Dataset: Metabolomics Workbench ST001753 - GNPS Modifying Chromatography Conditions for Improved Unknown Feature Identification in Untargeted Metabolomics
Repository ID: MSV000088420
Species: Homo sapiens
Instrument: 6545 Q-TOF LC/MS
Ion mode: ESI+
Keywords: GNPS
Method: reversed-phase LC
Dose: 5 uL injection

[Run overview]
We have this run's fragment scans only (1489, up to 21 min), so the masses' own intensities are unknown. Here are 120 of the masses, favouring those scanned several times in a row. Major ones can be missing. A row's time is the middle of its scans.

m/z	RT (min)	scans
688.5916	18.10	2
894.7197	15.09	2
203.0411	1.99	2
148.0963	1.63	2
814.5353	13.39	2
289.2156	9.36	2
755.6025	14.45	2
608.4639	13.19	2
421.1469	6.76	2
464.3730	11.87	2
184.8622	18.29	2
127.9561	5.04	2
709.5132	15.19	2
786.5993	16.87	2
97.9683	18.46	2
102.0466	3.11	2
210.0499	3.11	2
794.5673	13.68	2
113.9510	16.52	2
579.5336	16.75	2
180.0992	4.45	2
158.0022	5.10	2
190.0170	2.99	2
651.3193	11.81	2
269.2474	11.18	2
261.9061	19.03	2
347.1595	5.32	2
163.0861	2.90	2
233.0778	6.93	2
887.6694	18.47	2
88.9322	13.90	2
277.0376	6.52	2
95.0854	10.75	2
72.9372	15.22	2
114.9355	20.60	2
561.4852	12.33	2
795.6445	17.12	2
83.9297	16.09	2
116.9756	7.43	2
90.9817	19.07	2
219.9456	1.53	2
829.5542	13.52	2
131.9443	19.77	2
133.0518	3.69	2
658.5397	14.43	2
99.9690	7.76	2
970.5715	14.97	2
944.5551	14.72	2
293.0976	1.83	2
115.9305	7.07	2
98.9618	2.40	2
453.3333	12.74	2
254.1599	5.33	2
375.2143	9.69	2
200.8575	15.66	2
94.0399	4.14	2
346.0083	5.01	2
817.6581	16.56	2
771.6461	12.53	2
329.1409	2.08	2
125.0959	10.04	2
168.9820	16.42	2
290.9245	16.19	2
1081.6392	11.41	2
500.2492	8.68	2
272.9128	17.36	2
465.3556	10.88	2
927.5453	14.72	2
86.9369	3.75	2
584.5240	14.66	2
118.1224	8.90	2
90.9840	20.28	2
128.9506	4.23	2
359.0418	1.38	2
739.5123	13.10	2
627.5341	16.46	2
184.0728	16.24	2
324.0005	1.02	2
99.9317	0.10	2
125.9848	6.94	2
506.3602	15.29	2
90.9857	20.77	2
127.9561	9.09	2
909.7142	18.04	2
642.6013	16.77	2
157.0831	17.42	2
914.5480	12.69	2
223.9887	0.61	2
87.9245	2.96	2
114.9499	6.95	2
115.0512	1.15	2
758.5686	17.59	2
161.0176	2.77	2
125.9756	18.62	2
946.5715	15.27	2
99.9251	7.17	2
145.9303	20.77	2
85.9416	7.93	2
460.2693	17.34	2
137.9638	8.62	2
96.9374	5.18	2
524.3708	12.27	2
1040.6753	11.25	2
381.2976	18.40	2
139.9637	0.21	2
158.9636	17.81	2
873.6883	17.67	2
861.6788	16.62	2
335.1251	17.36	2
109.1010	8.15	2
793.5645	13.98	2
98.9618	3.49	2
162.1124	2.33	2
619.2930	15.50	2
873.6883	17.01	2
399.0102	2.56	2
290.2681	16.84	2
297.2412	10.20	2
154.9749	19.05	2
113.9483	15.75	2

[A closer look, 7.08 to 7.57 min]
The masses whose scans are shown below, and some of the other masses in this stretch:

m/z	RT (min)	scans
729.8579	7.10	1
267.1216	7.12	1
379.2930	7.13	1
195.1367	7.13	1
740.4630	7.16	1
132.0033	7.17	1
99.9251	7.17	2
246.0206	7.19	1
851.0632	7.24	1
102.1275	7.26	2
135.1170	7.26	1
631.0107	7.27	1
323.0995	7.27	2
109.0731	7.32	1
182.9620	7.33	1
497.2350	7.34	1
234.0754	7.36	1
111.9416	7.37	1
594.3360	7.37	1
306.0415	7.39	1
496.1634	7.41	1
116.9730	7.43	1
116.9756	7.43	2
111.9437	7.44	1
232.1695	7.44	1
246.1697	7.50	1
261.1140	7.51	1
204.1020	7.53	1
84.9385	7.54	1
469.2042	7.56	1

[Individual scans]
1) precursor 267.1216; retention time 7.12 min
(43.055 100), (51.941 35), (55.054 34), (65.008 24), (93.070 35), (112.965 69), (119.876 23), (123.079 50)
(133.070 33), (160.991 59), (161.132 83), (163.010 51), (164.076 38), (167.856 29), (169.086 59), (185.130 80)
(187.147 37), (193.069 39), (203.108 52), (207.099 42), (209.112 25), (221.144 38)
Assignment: Best ion formula, uncertain: C12H20NaO5+. The call may need more than this one scan. Some main peaks are unassigned, so the spectrum may be mixed.

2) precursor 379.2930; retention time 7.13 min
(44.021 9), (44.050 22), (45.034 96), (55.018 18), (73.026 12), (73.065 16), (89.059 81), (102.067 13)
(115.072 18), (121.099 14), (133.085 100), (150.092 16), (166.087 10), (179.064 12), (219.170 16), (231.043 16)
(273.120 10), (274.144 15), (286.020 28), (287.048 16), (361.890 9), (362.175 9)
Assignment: Fragments with one fitting formula: 89.059 C4H9O2+, 55.018 C3H3O+, 45.034 C2H5O+, 44.050 C2H6N+.

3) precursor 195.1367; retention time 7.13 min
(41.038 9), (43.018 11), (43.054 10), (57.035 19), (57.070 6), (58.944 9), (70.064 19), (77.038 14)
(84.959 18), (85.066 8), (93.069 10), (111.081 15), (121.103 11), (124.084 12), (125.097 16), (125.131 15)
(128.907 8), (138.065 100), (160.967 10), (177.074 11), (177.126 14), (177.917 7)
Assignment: Neutral losses: H2O to 177.126. Fragments with one fitting formula: 125.131 C9H17+, 125.097 C8H13O+, 77.038 C6H5+, 57.070 C4H9+, 43.054 C3H7+, 43.018 C2H3O+, 41.038 C3H5+.

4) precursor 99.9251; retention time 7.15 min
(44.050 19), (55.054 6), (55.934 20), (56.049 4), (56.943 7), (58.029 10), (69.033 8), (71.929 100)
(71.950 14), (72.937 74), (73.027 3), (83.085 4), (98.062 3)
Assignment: Neutral losses: CO to 71.929, CO2 to 55.934.

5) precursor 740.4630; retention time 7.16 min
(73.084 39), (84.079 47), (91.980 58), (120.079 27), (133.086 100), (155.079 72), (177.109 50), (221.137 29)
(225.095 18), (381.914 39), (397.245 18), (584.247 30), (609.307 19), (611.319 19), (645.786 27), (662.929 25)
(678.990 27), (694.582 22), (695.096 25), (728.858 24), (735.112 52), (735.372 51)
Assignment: [M+NH4]+ of C32H66O17, probably HO-PEG16-OH, OCCOCCOCCOCCOCCOCCOCCOCCOCCOCCOCCOCCOCCOCCOCCOCCO.

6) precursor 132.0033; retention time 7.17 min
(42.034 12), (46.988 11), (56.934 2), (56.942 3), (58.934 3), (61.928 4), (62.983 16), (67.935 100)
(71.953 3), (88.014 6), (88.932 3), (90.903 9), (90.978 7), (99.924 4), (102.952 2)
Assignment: Likely inorganic or metal-containing ion. Estimated probability 0.80.

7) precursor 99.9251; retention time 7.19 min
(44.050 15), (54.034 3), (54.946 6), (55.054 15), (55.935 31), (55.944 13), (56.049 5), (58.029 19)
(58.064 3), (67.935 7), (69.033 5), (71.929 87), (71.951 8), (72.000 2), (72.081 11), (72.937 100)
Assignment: Neutral losses: CO to 71.929, CO2 to 55.935.

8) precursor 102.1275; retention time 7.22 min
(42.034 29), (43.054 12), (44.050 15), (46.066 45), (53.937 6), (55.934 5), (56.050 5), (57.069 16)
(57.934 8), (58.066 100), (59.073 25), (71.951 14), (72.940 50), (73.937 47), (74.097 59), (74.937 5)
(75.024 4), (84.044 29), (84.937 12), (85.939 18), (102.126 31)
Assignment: Likely formula C6H15N ([M+H]+, ion C6H16N+). Estimated probability 0.93.
Assigned peaks: 43.054 C3H7+ (loss of C3H9N); 44.050 C2H6N+ (loss of C4H10); 46.066 C2H8N+ (loss of C4H8); 57.069 C4H9+ (loss of C2H7N); 58.066 C3H8N+ (loss of C3H8); 74.097 C4H12N+ (loss of C2H4)

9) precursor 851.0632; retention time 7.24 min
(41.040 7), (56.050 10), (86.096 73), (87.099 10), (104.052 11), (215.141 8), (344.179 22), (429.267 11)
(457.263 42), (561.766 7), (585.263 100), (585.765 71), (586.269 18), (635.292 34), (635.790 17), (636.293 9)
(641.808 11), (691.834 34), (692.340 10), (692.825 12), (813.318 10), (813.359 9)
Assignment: Fragments with one fitting formula: 86.096 C5H12N+, 56.050 C3H6N+.

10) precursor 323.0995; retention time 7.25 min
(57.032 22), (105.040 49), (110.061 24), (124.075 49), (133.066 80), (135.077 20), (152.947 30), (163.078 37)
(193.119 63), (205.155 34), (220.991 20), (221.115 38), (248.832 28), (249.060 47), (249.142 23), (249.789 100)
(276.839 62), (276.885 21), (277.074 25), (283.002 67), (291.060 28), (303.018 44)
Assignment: Ion formula C16H16N2NaO4+; adduct and structure open. Another ion of the same compound would help confirm this. Some main peaks are unassigned, so the spectrum may be mixed.

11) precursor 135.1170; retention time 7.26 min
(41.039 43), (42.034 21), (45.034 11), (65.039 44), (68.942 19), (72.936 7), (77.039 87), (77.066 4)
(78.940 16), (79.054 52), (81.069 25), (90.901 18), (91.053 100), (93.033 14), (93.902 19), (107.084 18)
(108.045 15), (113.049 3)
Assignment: Ion formula C10H15+; adduct and structure open. Estimated probability 0.99.
Assigned peaks: 41.039 C3H5+ (loss of C7H10); 65.039 C5H5+ (loss of C5H10); 77.039 C6H5+ (loss of C4H10); 79.054 C6H7+ (loss of C4H8); 81.069 C6H9+ (loss of C4H6); 91.053 C7H7+ (loss of C3H8)

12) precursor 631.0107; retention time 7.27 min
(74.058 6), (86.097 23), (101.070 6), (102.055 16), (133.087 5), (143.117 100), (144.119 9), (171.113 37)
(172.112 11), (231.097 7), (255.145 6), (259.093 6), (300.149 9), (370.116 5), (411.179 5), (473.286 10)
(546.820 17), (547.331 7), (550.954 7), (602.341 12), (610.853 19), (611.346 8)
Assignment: Fragments with one fitting formula: 172.112 C12H14N+, 102.055 C4H8NO2+, 101.070 C4H9N2O+, 86.097 C5H12N+.

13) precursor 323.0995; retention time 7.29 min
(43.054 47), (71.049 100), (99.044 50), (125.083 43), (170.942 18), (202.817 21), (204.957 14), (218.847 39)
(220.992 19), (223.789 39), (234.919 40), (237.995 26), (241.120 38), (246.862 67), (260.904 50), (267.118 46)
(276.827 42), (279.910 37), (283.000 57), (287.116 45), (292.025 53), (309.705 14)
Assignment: Best ion formula, uncertain: C16H16N2NaO4+. Another ion of the same compound would help confirm this. Some main peaks are unassigned, so the spectrum may be mixed.

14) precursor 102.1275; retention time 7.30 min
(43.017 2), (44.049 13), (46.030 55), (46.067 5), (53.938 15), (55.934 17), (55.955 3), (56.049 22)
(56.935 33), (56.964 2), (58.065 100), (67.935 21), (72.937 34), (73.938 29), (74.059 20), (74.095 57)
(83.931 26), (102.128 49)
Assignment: Likely formula C6H15N ([M+H]+, ion C6H16N+). Some main peaks are unassigned, so the spectrum may be mixed.

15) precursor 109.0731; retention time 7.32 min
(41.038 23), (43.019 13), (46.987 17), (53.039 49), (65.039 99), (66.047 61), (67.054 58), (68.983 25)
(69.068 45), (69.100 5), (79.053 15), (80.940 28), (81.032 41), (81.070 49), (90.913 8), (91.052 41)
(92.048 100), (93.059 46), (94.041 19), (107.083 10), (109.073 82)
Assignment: Fragments with one fitting formula: 41.038 C3H5+.

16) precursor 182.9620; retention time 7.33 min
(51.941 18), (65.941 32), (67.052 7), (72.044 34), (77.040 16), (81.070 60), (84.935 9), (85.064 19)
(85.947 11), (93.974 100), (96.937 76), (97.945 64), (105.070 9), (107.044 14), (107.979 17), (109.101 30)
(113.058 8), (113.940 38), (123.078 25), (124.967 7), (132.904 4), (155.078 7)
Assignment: Unknown.

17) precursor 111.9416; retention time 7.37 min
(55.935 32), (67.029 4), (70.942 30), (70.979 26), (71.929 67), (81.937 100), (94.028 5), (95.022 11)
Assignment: Likely inorganic or metal-containing ion. Estimated probability 0.80.

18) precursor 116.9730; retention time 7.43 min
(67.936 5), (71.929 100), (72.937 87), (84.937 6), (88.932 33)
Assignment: Likely inorganic or metal-containing ion. Estimated probability 0.80.

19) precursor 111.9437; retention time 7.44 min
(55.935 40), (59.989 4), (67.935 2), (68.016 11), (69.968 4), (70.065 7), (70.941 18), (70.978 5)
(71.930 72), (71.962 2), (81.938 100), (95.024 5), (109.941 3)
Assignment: Likely inorganic or metal-containing ion. Estimated probability 0.80.

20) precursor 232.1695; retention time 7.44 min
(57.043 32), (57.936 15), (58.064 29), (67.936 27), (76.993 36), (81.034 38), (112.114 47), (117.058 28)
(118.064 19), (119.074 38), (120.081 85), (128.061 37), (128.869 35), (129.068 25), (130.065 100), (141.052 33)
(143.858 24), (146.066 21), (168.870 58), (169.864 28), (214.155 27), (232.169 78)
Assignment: Likely formula C15H21NO ([M+H]+, ion C15H22NO+).

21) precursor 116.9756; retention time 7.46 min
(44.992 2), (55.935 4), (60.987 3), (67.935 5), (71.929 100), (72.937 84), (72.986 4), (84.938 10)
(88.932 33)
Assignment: Likely inorganic or metal-containing ion. Estimated probability 0.80.

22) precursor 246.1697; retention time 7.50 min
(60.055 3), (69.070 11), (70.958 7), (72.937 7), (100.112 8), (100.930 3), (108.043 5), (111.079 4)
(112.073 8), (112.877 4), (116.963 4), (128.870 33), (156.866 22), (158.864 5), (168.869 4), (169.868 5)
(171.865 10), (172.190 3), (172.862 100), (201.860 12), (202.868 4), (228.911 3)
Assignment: Best ion formula, uncertain: C12H24NO4+. Some main peaks are unassigned, so the spectrum may be mixed.

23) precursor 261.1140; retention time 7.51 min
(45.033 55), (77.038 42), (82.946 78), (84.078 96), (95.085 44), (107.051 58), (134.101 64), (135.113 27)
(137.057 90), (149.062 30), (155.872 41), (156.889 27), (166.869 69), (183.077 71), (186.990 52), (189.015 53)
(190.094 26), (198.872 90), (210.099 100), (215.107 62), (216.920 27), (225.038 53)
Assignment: Neutral losses: CH2O2 to 215.107. Fragments with one fitting formula: 45.033 C2H5O+.

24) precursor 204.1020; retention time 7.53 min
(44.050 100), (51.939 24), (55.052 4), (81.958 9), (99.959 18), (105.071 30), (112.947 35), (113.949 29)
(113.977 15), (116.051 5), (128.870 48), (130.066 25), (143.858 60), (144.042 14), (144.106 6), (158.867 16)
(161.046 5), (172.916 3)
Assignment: Likely formula C12H13NO2 ([M+H]+, ion C12H14NO2+). Some main peaks are unassigned, so the spectrum may be mixed.

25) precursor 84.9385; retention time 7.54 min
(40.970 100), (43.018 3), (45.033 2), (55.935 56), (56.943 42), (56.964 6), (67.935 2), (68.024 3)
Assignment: Likely inorganic or metal-containing ion. Estimated probability 0.80.

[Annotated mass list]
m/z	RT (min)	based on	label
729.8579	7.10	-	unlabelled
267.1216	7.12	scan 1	tentatively C12H20NaO5+ (the spectrum may be mixed)
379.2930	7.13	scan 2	unlabelled
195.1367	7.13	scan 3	unlabelled
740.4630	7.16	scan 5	likely HO-PEG16-OH, C32H66O17 [M+NH4]+, usually a lab contaminant
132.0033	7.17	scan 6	probably an inorganic or metal-containing ion
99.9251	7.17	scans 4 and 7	unlabelled
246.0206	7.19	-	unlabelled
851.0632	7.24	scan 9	unlabelled
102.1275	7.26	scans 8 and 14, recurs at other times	probably C6H15N [M+H]+ (perhaps background, or a peak's tail)
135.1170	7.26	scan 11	C10H15+
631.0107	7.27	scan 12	unlabelled
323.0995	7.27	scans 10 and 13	probably C16H16N2NaO4+ (the spectrum may be mixed)
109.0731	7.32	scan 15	unlabelled
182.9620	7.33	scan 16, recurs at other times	unlabelled (perhaps background, or a peak's tail)
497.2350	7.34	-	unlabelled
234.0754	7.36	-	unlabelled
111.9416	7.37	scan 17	probably an inorganic or metal-containing ion
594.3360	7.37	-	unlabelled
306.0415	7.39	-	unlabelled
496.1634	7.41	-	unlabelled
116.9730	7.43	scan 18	probably an inorganic or metal-containing ion
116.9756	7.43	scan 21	probably an inorganic or metal-containing ion
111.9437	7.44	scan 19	probably an inorganic or metal-containing ion
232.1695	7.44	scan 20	probably C15H21NO [M+H]+
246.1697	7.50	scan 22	tentatively C12H24NO4+ (the spectrum may be mixed)
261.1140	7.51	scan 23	unlabelled
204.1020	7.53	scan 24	probably C12H13NO2 [M+H]+ (the spectrum may be mixed)
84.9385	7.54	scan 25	probably an inorganic or metal-containing ion
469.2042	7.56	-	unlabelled